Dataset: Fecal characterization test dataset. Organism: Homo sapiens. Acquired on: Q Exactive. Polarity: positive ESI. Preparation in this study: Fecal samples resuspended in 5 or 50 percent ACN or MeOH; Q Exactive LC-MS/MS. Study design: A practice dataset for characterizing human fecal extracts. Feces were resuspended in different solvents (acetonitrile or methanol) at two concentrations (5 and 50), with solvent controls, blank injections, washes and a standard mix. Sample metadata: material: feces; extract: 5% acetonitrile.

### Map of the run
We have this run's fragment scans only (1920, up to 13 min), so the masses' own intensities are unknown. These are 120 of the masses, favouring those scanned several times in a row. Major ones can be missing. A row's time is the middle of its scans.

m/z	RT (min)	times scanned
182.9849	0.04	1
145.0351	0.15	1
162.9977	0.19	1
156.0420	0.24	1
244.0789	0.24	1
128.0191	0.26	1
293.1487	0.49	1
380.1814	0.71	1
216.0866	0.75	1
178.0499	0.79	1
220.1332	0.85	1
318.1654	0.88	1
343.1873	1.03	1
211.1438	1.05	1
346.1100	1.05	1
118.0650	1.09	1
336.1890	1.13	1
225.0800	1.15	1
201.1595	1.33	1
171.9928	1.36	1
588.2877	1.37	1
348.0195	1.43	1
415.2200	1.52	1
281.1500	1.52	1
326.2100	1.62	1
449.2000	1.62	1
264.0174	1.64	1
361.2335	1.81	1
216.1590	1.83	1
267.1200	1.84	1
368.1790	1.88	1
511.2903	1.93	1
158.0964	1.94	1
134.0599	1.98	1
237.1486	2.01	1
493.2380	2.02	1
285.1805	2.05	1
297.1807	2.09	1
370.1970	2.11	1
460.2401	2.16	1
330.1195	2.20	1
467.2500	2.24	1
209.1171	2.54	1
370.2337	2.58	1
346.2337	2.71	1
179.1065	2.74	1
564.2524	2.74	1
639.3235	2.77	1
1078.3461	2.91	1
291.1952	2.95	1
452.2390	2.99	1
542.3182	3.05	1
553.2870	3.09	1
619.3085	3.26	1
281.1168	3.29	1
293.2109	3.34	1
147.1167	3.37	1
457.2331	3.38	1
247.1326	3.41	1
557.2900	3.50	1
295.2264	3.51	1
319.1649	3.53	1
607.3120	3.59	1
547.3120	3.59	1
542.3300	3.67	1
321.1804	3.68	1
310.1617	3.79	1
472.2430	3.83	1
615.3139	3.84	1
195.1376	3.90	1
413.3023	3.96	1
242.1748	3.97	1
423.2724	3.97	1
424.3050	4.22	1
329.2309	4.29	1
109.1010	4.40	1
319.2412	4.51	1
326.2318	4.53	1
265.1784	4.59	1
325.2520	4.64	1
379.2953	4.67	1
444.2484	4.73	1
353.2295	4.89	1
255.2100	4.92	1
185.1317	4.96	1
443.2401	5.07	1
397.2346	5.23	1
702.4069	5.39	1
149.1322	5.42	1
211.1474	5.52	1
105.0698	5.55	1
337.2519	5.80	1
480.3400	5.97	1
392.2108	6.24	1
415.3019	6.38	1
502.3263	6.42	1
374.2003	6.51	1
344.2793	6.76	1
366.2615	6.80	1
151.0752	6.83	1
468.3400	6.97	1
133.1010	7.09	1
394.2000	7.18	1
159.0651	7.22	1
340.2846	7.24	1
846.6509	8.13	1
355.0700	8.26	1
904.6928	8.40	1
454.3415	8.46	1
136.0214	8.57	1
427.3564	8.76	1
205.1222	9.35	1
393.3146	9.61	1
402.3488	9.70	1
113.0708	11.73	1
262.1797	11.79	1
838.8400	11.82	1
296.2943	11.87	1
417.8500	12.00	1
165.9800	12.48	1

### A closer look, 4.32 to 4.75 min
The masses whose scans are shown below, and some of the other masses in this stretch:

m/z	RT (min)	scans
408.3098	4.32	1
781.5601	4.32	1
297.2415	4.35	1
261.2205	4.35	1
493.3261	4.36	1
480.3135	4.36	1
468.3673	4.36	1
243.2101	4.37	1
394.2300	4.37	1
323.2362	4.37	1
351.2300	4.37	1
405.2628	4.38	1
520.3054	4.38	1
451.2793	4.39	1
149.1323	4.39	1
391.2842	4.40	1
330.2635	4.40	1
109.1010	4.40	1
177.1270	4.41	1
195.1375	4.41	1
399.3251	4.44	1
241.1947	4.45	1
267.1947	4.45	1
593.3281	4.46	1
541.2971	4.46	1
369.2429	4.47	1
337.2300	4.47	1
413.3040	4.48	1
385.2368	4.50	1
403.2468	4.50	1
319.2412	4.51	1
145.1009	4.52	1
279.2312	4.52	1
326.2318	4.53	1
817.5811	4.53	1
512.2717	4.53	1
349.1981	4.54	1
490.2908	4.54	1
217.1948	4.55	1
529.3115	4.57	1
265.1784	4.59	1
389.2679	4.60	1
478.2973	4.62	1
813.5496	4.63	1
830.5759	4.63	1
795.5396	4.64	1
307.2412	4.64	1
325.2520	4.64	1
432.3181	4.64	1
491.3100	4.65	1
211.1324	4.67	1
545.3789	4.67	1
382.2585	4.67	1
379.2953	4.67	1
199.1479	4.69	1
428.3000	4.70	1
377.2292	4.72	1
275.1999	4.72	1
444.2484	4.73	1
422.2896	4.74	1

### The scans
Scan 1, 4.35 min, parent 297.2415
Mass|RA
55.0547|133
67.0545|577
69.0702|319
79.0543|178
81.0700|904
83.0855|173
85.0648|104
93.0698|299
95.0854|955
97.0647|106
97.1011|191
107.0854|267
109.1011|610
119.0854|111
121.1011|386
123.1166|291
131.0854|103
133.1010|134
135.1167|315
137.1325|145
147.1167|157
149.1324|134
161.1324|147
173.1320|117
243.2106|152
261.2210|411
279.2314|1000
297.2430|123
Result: Composition C18H33O3+; not identified further. Confidence 1.00.
Fragment ions:
297.2430 C18H33O3+ (precursor)
279.2314 C18H31O2+ loss of H2O
261.2210 C18H29O+ loss of 2 H2O
243.2106 C18H27+ loss of 3 H2O
161.1324 C12H17+
149.1324 C11H17+
147.1167 C11H15+
137.1325 C10H17+
135.1167 C10H15+
133.1010 C10H13+
131.0854 C10H11+
123.1166 C9H15+
121.1011 C9H13+
119.0854 C9H11+
109.1011 C8H13+
107.0854 C8H11+
97.1011 C7H13+
97.0647 C6H9O+
95.0854 C7H11+
93.0698 C7H9+
85.0648 C5H9O+
83.0855 C6H11+
81.0700 C6H9+
79.0543 C6H7+
69.0702 C5H9+
67.0545 C5H7+
55.0547 C4H7+

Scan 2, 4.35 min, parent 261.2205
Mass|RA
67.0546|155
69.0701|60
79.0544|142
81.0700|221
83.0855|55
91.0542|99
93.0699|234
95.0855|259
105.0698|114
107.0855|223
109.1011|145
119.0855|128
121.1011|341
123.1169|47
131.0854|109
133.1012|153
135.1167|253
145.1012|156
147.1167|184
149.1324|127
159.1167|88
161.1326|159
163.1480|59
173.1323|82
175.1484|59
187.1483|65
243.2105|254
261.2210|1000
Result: Composition C18H29O+; not identified further. Confidence 1.00. Likely class: Fatty Acyls.
Fragment ions:
261.2210 C18H29O+ (precursor)
243.2105 C18H27+ loss of H2O
187.1483 C14H19+ loss of C4H10O
175.1484 C13H19+ loss of C5H10O
173.1323 C13H17+ loss of C5H12O
163.1480 C12H19+ loss of C6H10O
161.1326 C12H17+
159.1167 C12H15+
149.1324 C11H17+
147.1167 C11H15+
145.1012 C11H13+
135.1167 C10H15+
133.1012 C10H13+
131.0854 C10H11+
123.1169 C9H15+
121.1011 C9H13+
119.0855 C9H11+
109.1011 C8H13+
107.0855 C8H11+
105.0698 C8H9+
95.0855 C7H11+
93.0699 C7H9+
91.0542 C7H7+
83.0855 C6H11+
81.0700 C6H9+
79.0544 C6H7+
69.0701 C5H9+
67.0546 C5H7+

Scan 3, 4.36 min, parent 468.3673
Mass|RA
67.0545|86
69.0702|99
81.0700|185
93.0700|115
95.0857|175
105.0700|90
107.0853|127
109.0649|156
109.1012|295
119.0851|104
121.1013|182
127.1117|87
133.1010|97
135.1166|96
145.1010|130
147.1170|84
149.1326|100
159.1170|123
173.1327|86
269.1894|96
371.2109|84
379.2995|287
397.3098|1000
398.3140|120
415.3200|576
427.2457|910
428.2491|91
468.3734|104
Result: Ion C27H50NO5+, likely [M+NH4]+ of C27H46O5; structure open. Confidence 0.97. Likely class: Steroids and steroid derivatives.
Fragment ions:
468.3734 C27H50NO5+ (precursor)
415.3200 C27H43O3+ loss of 2 H2O + NH3
397.3098 C27H41O2+
379.2995 C27H39O+
173.1327 C13H17+
159.1170 C12H15+
149.1326 C11H17+
147.1170 C11H15+
145.1010 C11H13+
135.1166 C10H15+
133.1010 C10H13+
127.1117 C8H15O+
121.1013 C9H13+
119.0851 C9H11+
109.1012 C8H13+
109.0649 C7H9O+
107.0853 C8H11+
105.0700 C8H9+
95.0857 C7H11+
93.0700 C7H9+
81.0700 C6H9+
69.0702 C5H9+
67.0545 C5H7+

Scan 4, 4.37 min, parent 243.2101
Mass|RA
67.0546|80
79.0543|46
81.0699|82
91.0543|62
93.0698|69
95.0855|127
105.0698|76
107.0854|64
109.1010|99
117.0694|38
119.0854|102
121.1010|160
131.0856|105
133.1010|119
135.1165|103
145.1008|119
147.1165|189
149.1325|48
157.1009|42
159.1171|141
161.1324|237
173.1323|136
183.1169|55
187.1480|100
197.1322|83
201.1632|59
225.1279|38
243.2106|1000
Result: Composition C18H27+; not identified further. Confidence 1.00.
Fragment ions:
243.2106 C18H27+ (precursor)
201.1632 C15H21+ loss of C3H6
187.1480 C14H19+ loss of C4H8
173.1323 C13H17+ loss of C5H10
161.1324 C12H17+ loss of C6H10
159.1171 C12H15+ loss of C6H12
157.1009 C12H13+ loss of C6H14
149.1325 C11H17+ loss of C7H10
147.1165 C11H15+ loss of C7H12
145.1008 C11H13+ loss of C7H14
135.1165 C10H15+
133.1010 C10H13+
131.0856 C10H11+
121.1010 C9H13+
119.0854 C9H11+
117.0694 C9H9+
109.1010 C8H13+
107.0854 C8H11+
105.0698 C8H9+
95.0855 C7H11+
93.0698 C7H9+
91.0543 C7H7+
81.0699 C6H9+
79.0543 C6H7+
67.0546 C5H7+

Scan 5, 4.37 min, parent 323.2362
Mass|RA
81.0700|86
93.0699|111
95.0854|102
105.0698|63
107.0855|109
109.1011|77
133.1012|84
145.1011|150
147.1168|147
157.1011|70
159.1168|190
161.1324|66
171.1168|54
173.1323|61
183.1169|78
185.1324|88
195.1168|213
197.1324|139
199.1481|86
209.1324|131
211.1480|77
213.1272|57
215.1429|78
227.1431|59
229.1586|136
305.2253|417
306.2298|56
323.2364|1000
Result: Composition C23H31O+; not identified further. Confidence 0.98.
Fragment ions:
323.2364 C23H31O+ (precursor)
305.2253 C23H29+ loss of H2O
229.1586 C16H21O+ loss of C7H10
227.1431 C16H19O+ loss of C7H12
215.1429 C15H19O+
213.1272 C15H17O+
211.1480 C16H19+
209.1324 C16H17+
199.1481 C15H19+
197.1324 C15H17+
195.1168 C15H15+
185.1324 C14H17+
183.1169 C14H15+
173.1323 C13H17+
171.1168 C13H15+
161.1324 C12H17+
159.1168 C12H15+
157.1011 C12H13+
147.1168 C11H15+
145.1011 C11H13+
133.1012 C10H13+
109.1011 C8H13+
107.0855 C8H11+
105.0698 C8H9+
95.0854 C7H11+
93.0699 C7H9+
81.0700 C6H9+

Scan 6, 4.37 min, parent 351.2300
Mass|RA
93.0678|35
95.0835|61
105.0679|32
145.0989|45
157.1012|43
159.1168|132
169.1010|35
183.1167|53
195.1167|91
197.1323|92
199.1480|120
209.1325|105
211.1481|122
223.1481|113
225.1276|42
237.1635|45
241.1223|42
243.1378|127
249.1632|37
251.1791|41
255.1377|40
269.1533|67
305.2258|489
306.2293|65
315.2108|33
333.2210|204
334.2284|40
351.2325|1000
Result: Composition C24H31O2+; not identified further. May be an in-source fragment. Confidence 1.00.
Fragment ions:
351.2325 C24H31O2+ (precursor)
333.2210 C24H29O+ loss of H2O
315.2108 C24H27+ loss of 2 H2O
305.2258 C23H29+ loss of CH2O2
269.1533 C18H21O2+ loss of C6H10
255.1377 C17H19O2+ loss of C7H12
251.1791 C19H23+
249.1632 C19H21+
243.1378 C16H19O2+
241.1223 C16H17O2+
237.1635 C18H21+
225.1276 C16H17O+
223.1481 C17H19+
211.1481 C16H19+
209.1325 C16H17+
199.1480 C15H19+
197.1323 C15H17+
195.1167 C15H15+
183.1167 C14H15+
169.1010 C13H13+
159.1168 C12H15+
157.1012 C12H13+

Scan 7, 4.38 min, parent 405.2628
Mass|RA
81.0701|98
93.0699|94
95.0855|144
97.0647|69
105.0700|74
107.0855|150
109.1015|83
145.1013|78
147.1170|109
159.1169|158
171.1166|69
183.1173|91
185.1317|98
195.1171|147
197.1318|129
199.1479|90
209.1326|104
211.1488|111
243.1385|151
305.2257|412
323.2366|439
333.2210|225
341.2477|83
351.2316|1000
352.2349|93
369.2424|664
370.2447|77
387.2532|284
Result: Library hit: 3a-7,12-diketo-cholanic-acid; C24H36O5; [M+H]+; CC(CCC(=O)O)C1CCC2C3C(=O)CC4CC(O)CCC4(C)C3CC(=O)C12C. Stereochemistry is not determined.
Fragment ions:
387.2532 C24H35O4+ loss of H2O
369.2424 C24H33O3+ loss of 2 H2O
351.2316 C24H31O2+ loss of 3 H2O
341.2477 C23H33O2+ loss of CH2O2 + H2O
333.2210 C24H29O+
323.2366 C23H31O+
305.2257 C23H29+
243.1385 C16H19O2+
211.1488 C16H19+
209.1326 C16H17+
199.1479 C15H19+
197.1318 C15H17+
195.1171 C15H15+
185.1317 C14H17+
183.1173 C14H15+
171.1166 C13H15+
159.1169 C12H15+
147.1170 C11H15+
145.1013 C11H13+
109.1015 C8H13+
107.0855 C8H11+
105.0700 C8H9+
95.0855 C7H11+
93.0699 C7H9+

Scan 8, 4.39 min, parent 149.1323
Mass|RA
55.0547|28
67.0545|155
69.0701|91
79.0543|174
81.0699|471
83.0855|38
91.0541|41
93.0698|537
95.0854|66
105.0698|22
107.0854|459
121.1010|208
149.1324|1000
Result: Composition C11H17+; not identified further. Confidence 1.00.
Fragment ions:
149.1324 C11H17+ (precursor)
121.1010 C9H13+ loss of C2H4
107.0854 C8H11+ loss of C3H6
105.0698 C8H9+ loss of C3H8
95.0854 C7H11+ loss of C4H6
93.0698 C7H9+ loss of C4H8
91.0541 C7H7+ loss of C4H10
83.0855 C6H11+ loss of C5H6
81.0699 C6H9+ loss of C5H8
79.0543 C6H7+ loss of C5H10
69.0701 C5H9+ loss of C6H8
67.0545 C5H7+ loss of C6H10
55.0547 C4H7+ loss of C7H10

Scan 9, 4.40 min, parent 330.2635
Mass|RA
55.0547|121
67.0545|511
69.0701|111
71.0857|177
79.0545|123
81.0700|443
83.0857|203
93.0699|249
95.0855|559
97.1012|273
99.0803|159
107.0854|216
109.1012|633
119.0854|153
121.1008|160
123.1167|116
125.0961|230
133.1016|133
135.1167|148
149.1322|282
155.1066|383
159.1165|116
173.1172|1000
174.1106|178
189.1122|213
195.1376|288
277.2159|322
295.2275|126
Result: Ion C18H36NO4+, likely [M+NH4]+ of C18H32O4; structure open. Confidence 0.96.
Fragment ions:
295.2275 C18H31O3+ loss of H2O + NH3
277.2159 C18H29O2+ loss of 2 H2O + NH3
189.1122 C9H17O4+
173.1172 C9H17O3+
159.1165 C12H15+
155.1066 C9H15O2+
149.1322 C11H17+
135.1167 C10H15+
133.1016 C10H13+
125.0961 C8H13O+
123.1167 C9H15+
121.1008 C9H13+
119.0854 C9H11+
109.1012 C8H13+
107.0854 C8H11+
99.0803 C6H11O+
97.1012 C7H13+
95.0855 C7H11+
93.0699 C7H9+
83.0857 C6H11+
81.0700 C6H9+
79.0545 C6H7+
71.0857 C5H11+
69.0701 C5H9+
67.0545 C5H7+
55.0547 C4H7+

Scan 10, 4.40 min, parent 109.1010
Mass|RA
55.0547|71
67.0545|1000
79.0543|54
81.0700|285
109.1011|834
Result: Composition C8H13+; not identified further. Confidence 1.00.
Fragment ions:
109.1011 C8H13+ (precursor)
81.0700 C6H9+ loss of C2H4
79.0543 C6H7+ loss of C2H6
67.0545 C5H7+ loss of C3H6
55.0547 C4H7+ loss of C4H6

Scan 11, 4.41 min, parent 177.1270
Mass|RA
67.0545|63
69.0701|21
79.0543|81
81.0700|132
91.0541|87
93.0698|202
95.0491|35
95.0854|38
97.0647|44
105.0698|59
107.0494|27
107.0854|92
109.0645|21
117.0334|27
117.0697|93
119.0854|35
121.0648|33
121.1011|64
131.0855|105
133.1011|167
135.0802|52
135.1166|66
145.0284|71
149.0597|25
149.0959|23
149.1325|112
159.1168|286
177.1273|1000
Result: Composition C12H17O+; not identified further. Confidence 1.00.
Fragment ions:
177.1273 C12H17O+ (precursor)
159.1168 C12H15+ loss of H2O
149.1325 C11H17+ loss of CO
149.0959 C10H13O+ loss of C2H4
135.1166 C10H15+ loss of C2H2O
135.0802 C9H11O+ loss of C3H6
133.1011 C10H13+ loss of C2H4O
131.0855 C10H11+ loss of C2H6O
121.1011 C9H13+ loss of C3H4O
121.0648 C8H9O+ loss of C4H8
119.0854 C9H11+ loss of C3H6O
117.0697 C9H9+ loss of C3H8O
109.0645 C7H9O+ loss of C5H8
107.0854 C8H11+ loss of C4H6O
107.0494 C7H7O+ loss of C5H10
105.0698 C8H9+ loss of C4H8O
97.0647 C6H9O+ loss of C6H8
95.0854 C7H11+ loss of C5H6O
95.0491 C6H7O+ loss of C6H10
93.0698 C7H9+ loss of C5H8O
91.0541 C7H7+ loss of C5H10O
81.0700 C6H9+ loss of C6H8O
79.0543 C6H7+ loss of C6H10O
69.0701 C5H9+
67.0545 C5H7+

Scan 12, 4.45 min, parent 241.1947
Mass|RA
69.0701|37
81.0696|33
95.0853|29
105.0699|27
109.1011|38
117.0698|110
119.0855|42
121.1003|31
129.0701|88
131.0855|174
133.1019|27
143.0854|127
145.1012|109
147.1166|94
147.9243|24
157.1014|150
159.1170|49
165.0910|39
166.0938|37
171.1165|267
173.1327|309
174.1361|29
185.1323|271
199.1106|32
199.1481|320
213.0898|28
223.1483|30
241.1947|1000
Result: Composition C18H25+; not identified further. Confidence 0.99.
Fragment ions:
241.1947 C18H25+ (precursor)
199.1481 C15H19+ loss of C3H6
185.1323 C14H17+ loss of C4H8
173.1327 C13H17+ loss of C5H8
171.1165 C13H15+ loss of C5H10
159.1170 C12H15+ loss of C6H10
157.1014 C12H13+ loss of C6H12
147.1166 C11H15+ loss of C7H10
145.1012 C11H13+ loss of C7H12
143.0854 C11H11+ loss of C7H14
133.1019 C10H13+
131.0855 C10H11+
129.0701 C10H9+
121.1003 C9H13+
119.0855 C9H11+
117.0698 C9H9+
109.1011 C8H13+
105.0699 C8H9+
95.0853 C7H11+
81.0696 C6H9+
69.0701 C5H9+

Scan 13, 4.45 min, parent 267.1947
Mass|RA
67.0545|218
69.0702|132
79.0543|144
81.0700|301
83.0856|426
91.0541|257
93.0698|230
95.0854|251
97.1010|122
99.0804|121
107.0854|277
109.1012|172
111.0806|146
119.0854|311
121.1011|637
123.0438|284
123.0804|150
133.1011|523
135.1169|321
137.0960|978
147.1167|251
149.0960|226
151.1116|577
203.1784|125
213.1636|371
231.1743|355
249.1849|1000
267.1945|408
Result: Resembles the [M+H-2H2O]+ spectrum of FA 18:2;O3 (m/z 293.2111); the precursor differs by -C2H2. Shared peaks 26, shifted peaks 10. That gives C16H27O3+. Treat the relationship as a lead only.
Fragment ions:
267.1945 C16H27O3+ (precursor)
249.1849 C16H25O2+ loss of H2O
231.1743 C16H23O+ loss of 2 H2O
213.1636 C16H21+ loss of 3 H2O
203.1784 C15H23+ loss of CH2O2 + H2O
151.1116 C10H15O+
149.0960 C10H13O+
147.1167 C11H15+
137.0960 C9H13O+
135.1169 C10H15+
133.1011 C10H13+
123.0804 C8H11O+
121.1011 C9H13+
119.0854 C9H11+
111.0806 C7H11O+
109.1012 C8H13+
107.0854 C8H11+
99.0804 C6H11O+
97.1010 C7H13+
95.0854 C7H11+
93.0698 C7H9+
91.0541 C7H7+
83.0856 C6H11+
81.0700 C6H9+
79.0543 C6H7+
69.0702 C5H9+
67.0545 C5H7+

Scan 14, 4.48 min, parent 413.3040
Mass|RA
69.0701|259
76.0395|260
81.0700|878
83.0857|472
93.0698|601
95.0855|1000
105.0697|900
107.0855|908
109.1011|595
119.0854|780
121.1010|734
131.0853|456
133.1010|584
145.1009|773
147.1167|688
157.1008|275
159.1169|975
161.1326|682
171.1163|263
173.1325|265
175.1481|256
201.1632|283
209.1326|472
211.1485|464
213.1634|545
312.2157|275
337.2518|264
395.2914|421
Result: Composition C27H41O3+; not identified further. Confidence 1.00.
Fragment ions:
337.2518 C24H33O+ loss of C3H8O2
213.1634 C16H21+
211.1485 C16H19+
209.1326 C16H17+
201.1632 C15H21+
175.1481 C13H19+
173.1325 C13H17+
171.1163 C13H15+
161.1326 C12H17+
159.1169 C12H15+
157.1008 C12H13+
147.1167 C11H15+
145.1009 C11H13+
133.1010 C10H13+
131.0853 C10H11+
121.1010 C9H13+
119.0854 C9H11+
109.1011 C8H13+
107.0855 C8H11+
105.0697 C8H9+
95.0855 C7H11+
93.0698 C7H9+
83.0857 C6H11+
81.0700 C6H9+
69.0701 C5H9+

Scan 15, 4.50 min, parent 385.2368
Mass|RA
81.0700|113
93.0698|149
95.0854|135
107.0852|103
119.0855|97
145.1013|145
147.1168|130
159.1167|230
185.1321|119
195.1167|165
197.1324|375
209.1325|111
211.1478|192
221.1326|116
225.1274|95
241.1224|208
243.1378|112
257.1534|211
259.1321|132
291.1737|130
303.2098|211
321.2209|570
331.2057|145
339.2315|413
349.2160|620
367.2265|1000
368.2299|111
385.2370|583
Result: Composition C24H33O4+; not identified further. Confidence 1.00. Likely class: Steroids and steroid derivatives.
Fragment ions:
385.2370 C24H33O4+ (precursor)
367.2265 C24H31O3+ loss of H2O
349.2160 C24H29O2+ loss of 2 H2O
339.2315 C23H31O2+ loss of CH2O2
331.2057 C24H27O+ loss of 3 H2O
321.2209 C23H29O+ loss of CH2O2 + H2O
303.2098 C23H27+
291.1737 C21H23O+
259.1321 C16H19O3+
257.1534 C17H21O2+
243.1378 C16H19O2+
241.1224 C16H17O2+
225.1274 C16H17O+
221.1326 C17H17+
211.1478 C16H19+
209.1325 C16H17+
197.1324 C15H17+
195.1167 C15H15+
185.1321 C14H17+
159.1167 C12H15+
147.1168 C11H15+
145.1013 C11H13+
119.0855 C9H11+
107.0852 C8H11+
95.0854 C7H11+
93.0698 C7H9+
81.0700 C6H9+

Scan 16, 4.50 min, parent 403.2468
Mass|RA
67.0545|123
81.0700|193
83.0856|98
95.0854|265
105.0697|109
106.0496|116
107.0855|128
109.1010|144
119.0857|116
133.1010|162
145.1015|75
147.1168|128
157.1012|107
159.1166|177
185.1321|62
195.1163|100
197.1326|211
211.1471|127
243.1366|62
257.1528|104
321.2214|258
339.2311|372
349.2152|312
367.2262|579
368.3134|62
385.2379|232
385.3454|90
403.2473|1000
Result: Tentative: Dehydrocholic acid (C24H34O5, [M+H]+), C12CC(=O)CCC1(C)C1CC(=O)C3(C)C(C(C)CCC(=O)O)CCC3C1C(=O)C2, or a close isomer. Compound class: Lipids and lipid-like molecules / Steroids and steroid derivatives.
Fragment ions:
403.2473 C24H35O5+ (precursor)
385.2379 C24H33O4+ loss of H2O
367.2262 C24H31O3+ loss of 2 H2O
349.2152 C24H29O2+ loss of 3 H2O
339.2311 C23H31O2+ loss of CH2O2 + H2O
321.2214 C23H29O+
257.1528 C17H21O2+
197.1326 C15H17+
195.1163 C15H15+
185.1321 C14H17+
159.1166 C12H15+
157.1012 C12H13+
147.1168 C11H15+
145.1015 C11H13+
133.1010 C10H13+
119.0857 C9H11+
107.0855 C8H11+
105.0697 C8H9+
95.0854 C7H11+
81.0700 C6H9+
67.0545 C5H7+

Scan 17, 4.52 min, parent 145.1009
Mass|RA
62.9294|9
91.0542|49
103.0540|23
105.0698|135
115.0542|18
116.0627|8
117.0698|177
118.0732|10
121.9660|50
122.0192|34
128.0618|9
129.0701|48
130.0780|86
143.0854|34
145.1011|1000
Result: Composition C11H13+; not identified further. Confidence 1.00.
Fragment ions:
145.1011 C11H13+ (precursor)
130.0780 C10H10+•
129.0701 C10H9+ loss of CH4
117.0698 C9H9+ loss of C2H4
115.0542 C9H7+ loss of C2H6
105.0698 C8H9+ loss of C3H4
103.0540 C8H7+ loss of C3H6
91.0542 C7H7+ loss of C4H6

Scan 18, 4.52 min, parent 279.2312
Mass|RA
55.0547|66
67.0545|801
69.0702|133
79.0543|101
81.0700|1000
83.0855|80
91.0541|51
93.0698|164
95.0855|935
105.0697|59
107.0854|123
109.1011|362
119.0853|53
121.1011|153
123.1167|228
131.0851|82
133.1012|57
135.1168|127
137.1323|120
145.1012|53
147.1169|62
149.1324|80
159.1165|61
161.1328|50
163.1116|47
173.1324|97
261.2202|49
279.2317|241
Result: Composition C18H31O2+; not identified further. Confidence 1.00. Likely class: Fatty Acyls.
Fragment ions:
279.2317 C18H31O2+ (precursor)
261.2202 C18H29O+ loss of H2O
163.1116 C11H15O+
161.1328 C12H17+
149.1324 C11H17+
147.1169 C11H15+
145.1012 C11H13+
137.1323 C10H17+
135.1168 C10H15+
133.1012 C10H13+
131.0851 C10H11+
123.1167 C9H15+
121.1011 C9H13+
119.0853 C9H11+
109.1011 C8H13+
107.0854 C8H11+
105.0697 C8H9+
95.0855 C7H11+
93.0698 C7H9+
91.0541 C7H7+
83.0855 C6H11+
81.0700 C6H9+
79.0543 C6H7+
69.0702 C5H9+
67.0545 C5H7+
55.0547 C4H7+

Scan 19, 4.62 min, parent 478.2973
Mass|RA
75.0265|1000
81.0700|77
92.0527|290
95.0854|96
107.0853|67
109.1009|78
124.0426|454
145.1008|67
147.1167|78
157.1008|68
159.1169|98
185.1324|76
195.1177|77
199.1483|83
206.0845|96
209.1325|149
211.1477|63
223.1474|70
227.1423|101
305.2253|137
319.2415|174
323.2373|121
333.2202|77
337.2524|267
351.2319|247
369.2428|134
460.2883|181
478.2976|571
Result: Ion C27H44NO4S+, likely [M+H]+ of C27H43NO4S; structure open. Confidence 0.89. Likely class: Steroids and steroid derivatives.
Structure candidates for C27H43NO4S [M+H]+, most likely first:
CSCCNC(=O)CCC(C)C1CCC2C3C(=O)CC4CC(O)CCC4(C)C3CC(=O)C12C (in silico) (14%)
not listed (86%)
Fragment ions:
478.2976 C27H44NO4S+ (precursor)
460.2883 C27H42NO3S+ loss of H2O
369.2428 C24H33O3+
351.2319 C24H31O2+
337.2524 C24H33O+
333.2202 C24H29O+
323.2373 C23H31O+
319.2415 C24H31+
227.1423 C16H19O+
223.1474 C17H19+
211.1477 C16H19+
209.1325 C16H17+
206.0845 C8H16NO3S+
199.1483 C15H19+
195.1177 C15H15+
185.1324 C14H17+
159.1169 C12H15+
157.1008 C12H13+
147.1167 C11H15+
145.1008 C11H13+
124.0426 C3H10NO2S+
109.1009 C8H13+
107.0853 C8H11+
95.0854 C7H11+
92.0527 C3H10NS+
81.0700 C6H9+
75.0265 C3H7S+

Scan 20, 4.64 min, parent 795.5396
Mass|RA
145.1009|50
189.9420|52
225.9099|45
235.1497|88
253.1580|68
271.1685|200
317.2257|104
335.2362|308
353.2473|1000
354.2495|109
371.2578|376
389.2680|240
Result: Composition C48H75O9+; not identified further. This ion alone may not settle the call. Confidence 0.97.
Fragment ions:
389.2680 C24H37O4+
371.2578 C24H35O3+
353.2473 C24H33O2+
335.2362 C24H31O+
317.2257 C24H29+
271.1685 C18H23O2+
253.1580 C18H21O+
145.1009 C11H13+

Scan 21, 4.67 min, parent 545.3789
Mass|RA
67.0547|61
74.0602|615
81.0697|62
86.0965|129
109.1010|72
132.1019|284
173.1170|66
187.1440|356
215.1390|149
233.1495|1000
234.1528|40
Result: Composition C28H53N2O8+; not identified further. Confidence 0.95. Likely class: Carboxylic acids and derivatives.
Fragment ions:
233.1495 C10H21N2O4+
215.1390 C10H19N2O3+
187.1440 C9H19N2O2+
173.1170 C9H17O3+
132.1019 C6H14NO2+
109.1010 C8H13+
86.0965 C5H12N+
81.0697 C6H9+
74.0602 C3H8NO+
67.0547 C5H7+

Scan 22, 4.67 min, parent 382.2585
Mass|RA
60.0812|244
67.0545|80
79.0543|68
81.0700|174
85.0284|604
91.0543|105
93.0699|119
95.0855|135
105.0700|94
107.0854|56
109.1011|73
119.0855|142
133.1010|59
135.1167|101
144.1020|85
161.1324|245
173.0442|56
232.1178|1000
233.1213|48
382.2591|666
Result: CAR 14:3;O, C21H35NO5, [M+H]+; acylcarnitine by its class-specific fragments. Only the carbons, unsaturation and extra oxygens of the chain are known.
Fragment ions:
382.2591 C21H36NO5+ (precursor)
232.1178 C10H18NO5+
173.0442 C7H9O5+
161.1324 C12H17+
144.1020 C7H14NO2+
135.1167 C10H15+
133.1010 C10H13+
119.0855 C9H11+
109.1011 C8H13+
107.0854 C8H11+
105.0700 C8H9+
95.0855 C7H11+
93.0699 C7H9+
91.0543 C7H7+
85.0284 C4H5O2+
81.0700 C6H9+
79.0543 C6H7+
67.0545 C5H7+
60.0812 C3H10N+

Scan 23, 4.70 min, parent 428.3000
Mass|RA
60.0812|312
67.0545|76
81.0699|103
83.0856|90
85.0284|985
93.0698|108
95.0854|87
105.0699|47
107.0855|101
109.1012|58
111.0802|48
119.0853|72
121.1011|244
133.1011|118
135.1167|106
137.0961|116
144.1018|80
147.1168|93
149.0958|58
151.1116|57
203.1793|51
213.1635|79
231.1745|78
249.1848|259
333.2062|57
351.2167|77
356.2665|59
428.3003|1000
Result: Fragments are those of a acylcarnitine. Mass fits CAR 16:2;O2, C23H41NO6, as [M+H]+. Only the carbons, unsaturation and extra oxygens of the chain are known.
Fragment ions:
428.3003 C23H42NO6+ (precursor)
351.2167 C20H31O5+
333.2062 C20H29O4+
249.1848 C16H25O2+
231.1745 C16H23O+
213.1635 C16H21+
203.1793 C15H23+
151.1116 C10H15O+
149.0958 C10H13O+
147.1168 C11H15+
144.1018 C7H14NO2+
137.0961 C9H13O+
135.1167 C10H15+
133.1011 C10H13+
121.1011 C9H13+
119.0853 C9H11+
111.0802 C7H11O+
109.1012 C8H13+
107.0855 C8H11+
105.0699 C8H9+
95.0854 C7H11+
93.0698 C7H9+
85.0284 C4H5O2+
83.0856 C6H11+
81.0699 C6H9+
67.0545 C5H7+
60.0812 C3H10N+

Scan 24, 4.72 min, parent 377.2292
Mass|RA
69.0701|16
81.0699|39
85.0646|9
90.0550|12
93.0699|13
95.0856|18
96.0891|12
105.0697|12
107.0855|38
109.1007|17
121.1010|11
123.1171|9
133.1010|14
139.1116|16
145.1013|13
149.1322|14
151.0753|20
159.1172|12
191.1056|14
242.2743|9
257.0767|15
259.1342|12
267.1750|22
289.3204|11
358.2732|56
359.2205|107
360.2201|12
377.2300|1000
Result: Ion C20H34NaO5+, likely [M+Na]+ of C20H34O5; structure open. Confidence 0.90.
Fragment ions:
377.2300 C20H34NaO5+ (precursor)
359.2205 C20H32NaO4+ loss of H2O
267.1750 C19H23O+
159.1172 C12H15+
151.0753 C9H11O2+
149.1322 C11H17+
145.1013 C11H13+
139.1116 C9H15O+
133.1010 C10H13+
123.1171 C9H15+
121.1010 C9H13+
109.1007 C8H13+
107.0855 C8H11+
105.0697 C8H9+
95.0856 C7H11+
93.0699 C7H9+
85.0646 C5H9O+
81.0699 C6H9+
69.0701 C5H9+

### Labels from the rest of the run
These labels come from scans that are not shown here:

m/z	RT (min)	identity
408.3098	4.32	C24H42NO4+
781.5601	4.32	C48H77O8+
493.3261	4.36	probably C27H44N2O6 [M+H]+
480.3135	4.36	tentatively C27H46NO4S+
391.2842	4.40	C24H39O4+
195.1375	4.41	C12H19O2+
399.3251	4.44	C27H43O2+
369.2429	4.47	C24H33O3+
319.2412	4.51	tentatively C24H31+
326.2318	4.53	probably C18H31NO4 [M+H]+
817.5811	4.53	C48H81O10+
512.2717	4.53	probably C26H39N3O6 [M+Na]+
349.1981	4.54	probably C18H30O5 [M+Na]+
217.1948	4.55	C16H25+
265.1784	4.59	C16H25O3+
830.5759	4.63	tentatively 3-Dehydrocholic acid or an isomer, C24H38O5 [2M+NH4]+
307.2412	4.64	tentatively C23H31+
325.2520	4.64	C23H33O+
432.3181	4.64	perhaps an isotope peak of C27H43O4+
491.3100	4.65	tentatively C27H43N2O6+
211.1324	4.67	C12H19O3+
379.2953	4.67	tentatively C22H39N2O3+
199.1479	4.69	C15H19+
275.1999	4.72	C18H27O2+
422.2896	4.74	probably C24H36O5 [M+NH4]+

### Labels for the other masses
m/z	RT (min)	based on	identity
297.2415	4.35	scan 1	C18H33O3+
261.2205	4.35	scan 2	C18H29O+
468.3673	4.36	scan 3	probably C27H46O5 [M+NH4]+
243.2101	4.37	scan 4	C18H27+
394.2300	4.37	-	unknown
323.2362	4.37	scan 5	C23H31O+
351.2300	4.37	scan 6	C24H31O2+
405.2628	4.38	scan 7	putatively 3a-7,12-diketo-cholanic-acid, C24H36O5 [M+H]+
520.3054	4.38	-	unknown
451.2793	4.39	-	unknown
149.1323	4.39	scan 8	C11H17+
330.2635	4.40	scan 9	probably C18H32O4 [M+NH4]+
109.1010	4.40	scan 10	C8H13+
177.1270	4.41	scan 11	C12H17O+
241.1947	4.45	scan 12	C18H25+
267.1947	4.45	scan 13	C16H27O3+
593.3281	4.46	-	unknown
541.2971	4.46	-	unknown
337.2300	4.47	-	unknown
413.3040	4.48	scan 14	C27H41O3+
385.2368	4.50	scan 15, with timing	probably [M+H-H2O]+ of the molecule that gives 403.2468 (tentatively Dehydrocholic acid or an isomer)
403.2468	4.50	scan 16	tentatively Dehydrocholic acid or an isomer, C24H34O5 [M+H]+
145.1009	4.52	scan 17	C11H13+
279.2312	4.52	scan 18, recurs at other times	C18H31O2+ (perhaps background, or a peak's tail)
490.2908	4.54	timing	probably [M+H]+ of the molecule that gives 512.2717 (C26H39N3O6)
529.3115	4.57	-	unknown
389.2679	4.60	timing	probably [M+H-H2O]+ of the molecule that gives 830.5759 (tentatively 3-Dehydrocholic acid or an isomer)
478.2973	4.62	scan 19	probably C27H43NO4S [M+H]+
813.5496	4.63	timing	probably [2M+H]+ of the molecule that gives 830.5759 (tentatively 3-Dehydrocholic acid or an isomer)
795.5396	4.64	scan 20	probably C48H75O9+
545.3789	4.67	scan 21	C28H53N2O8+
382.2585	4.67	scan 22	CAR 14:3;O, C21H35NO5 [M+H]+
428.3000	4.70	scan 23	CAR 16:2;O2, C23H41NO6 [M+H]+
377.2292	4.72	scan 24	probably C20H34O5 [M+Na]+
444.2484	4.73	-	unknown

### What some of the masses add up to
- At 4.50 min, 2 masses probably come from one molecule, tentatively Dehydrocholic acid or an isomer (C24H34O5): 403.2468 [M+H]+ and 385.2368 [M+H-H2O]+.
- At 4.53 min, 2 masses probably come from one molecule, C26H39N3O6: 512.2717 [M+Na]+ and 490.2908 [M+H]+.
- At 4.63 min, 3 masses probably come from one molecule, tentatively 3-Dehydrocholic acid or an isomer (C24H38O5): 830.5759 [2M+NH4]+, 389.2679 [M+H-H2O]+ and 813.5496 [2M+H]+.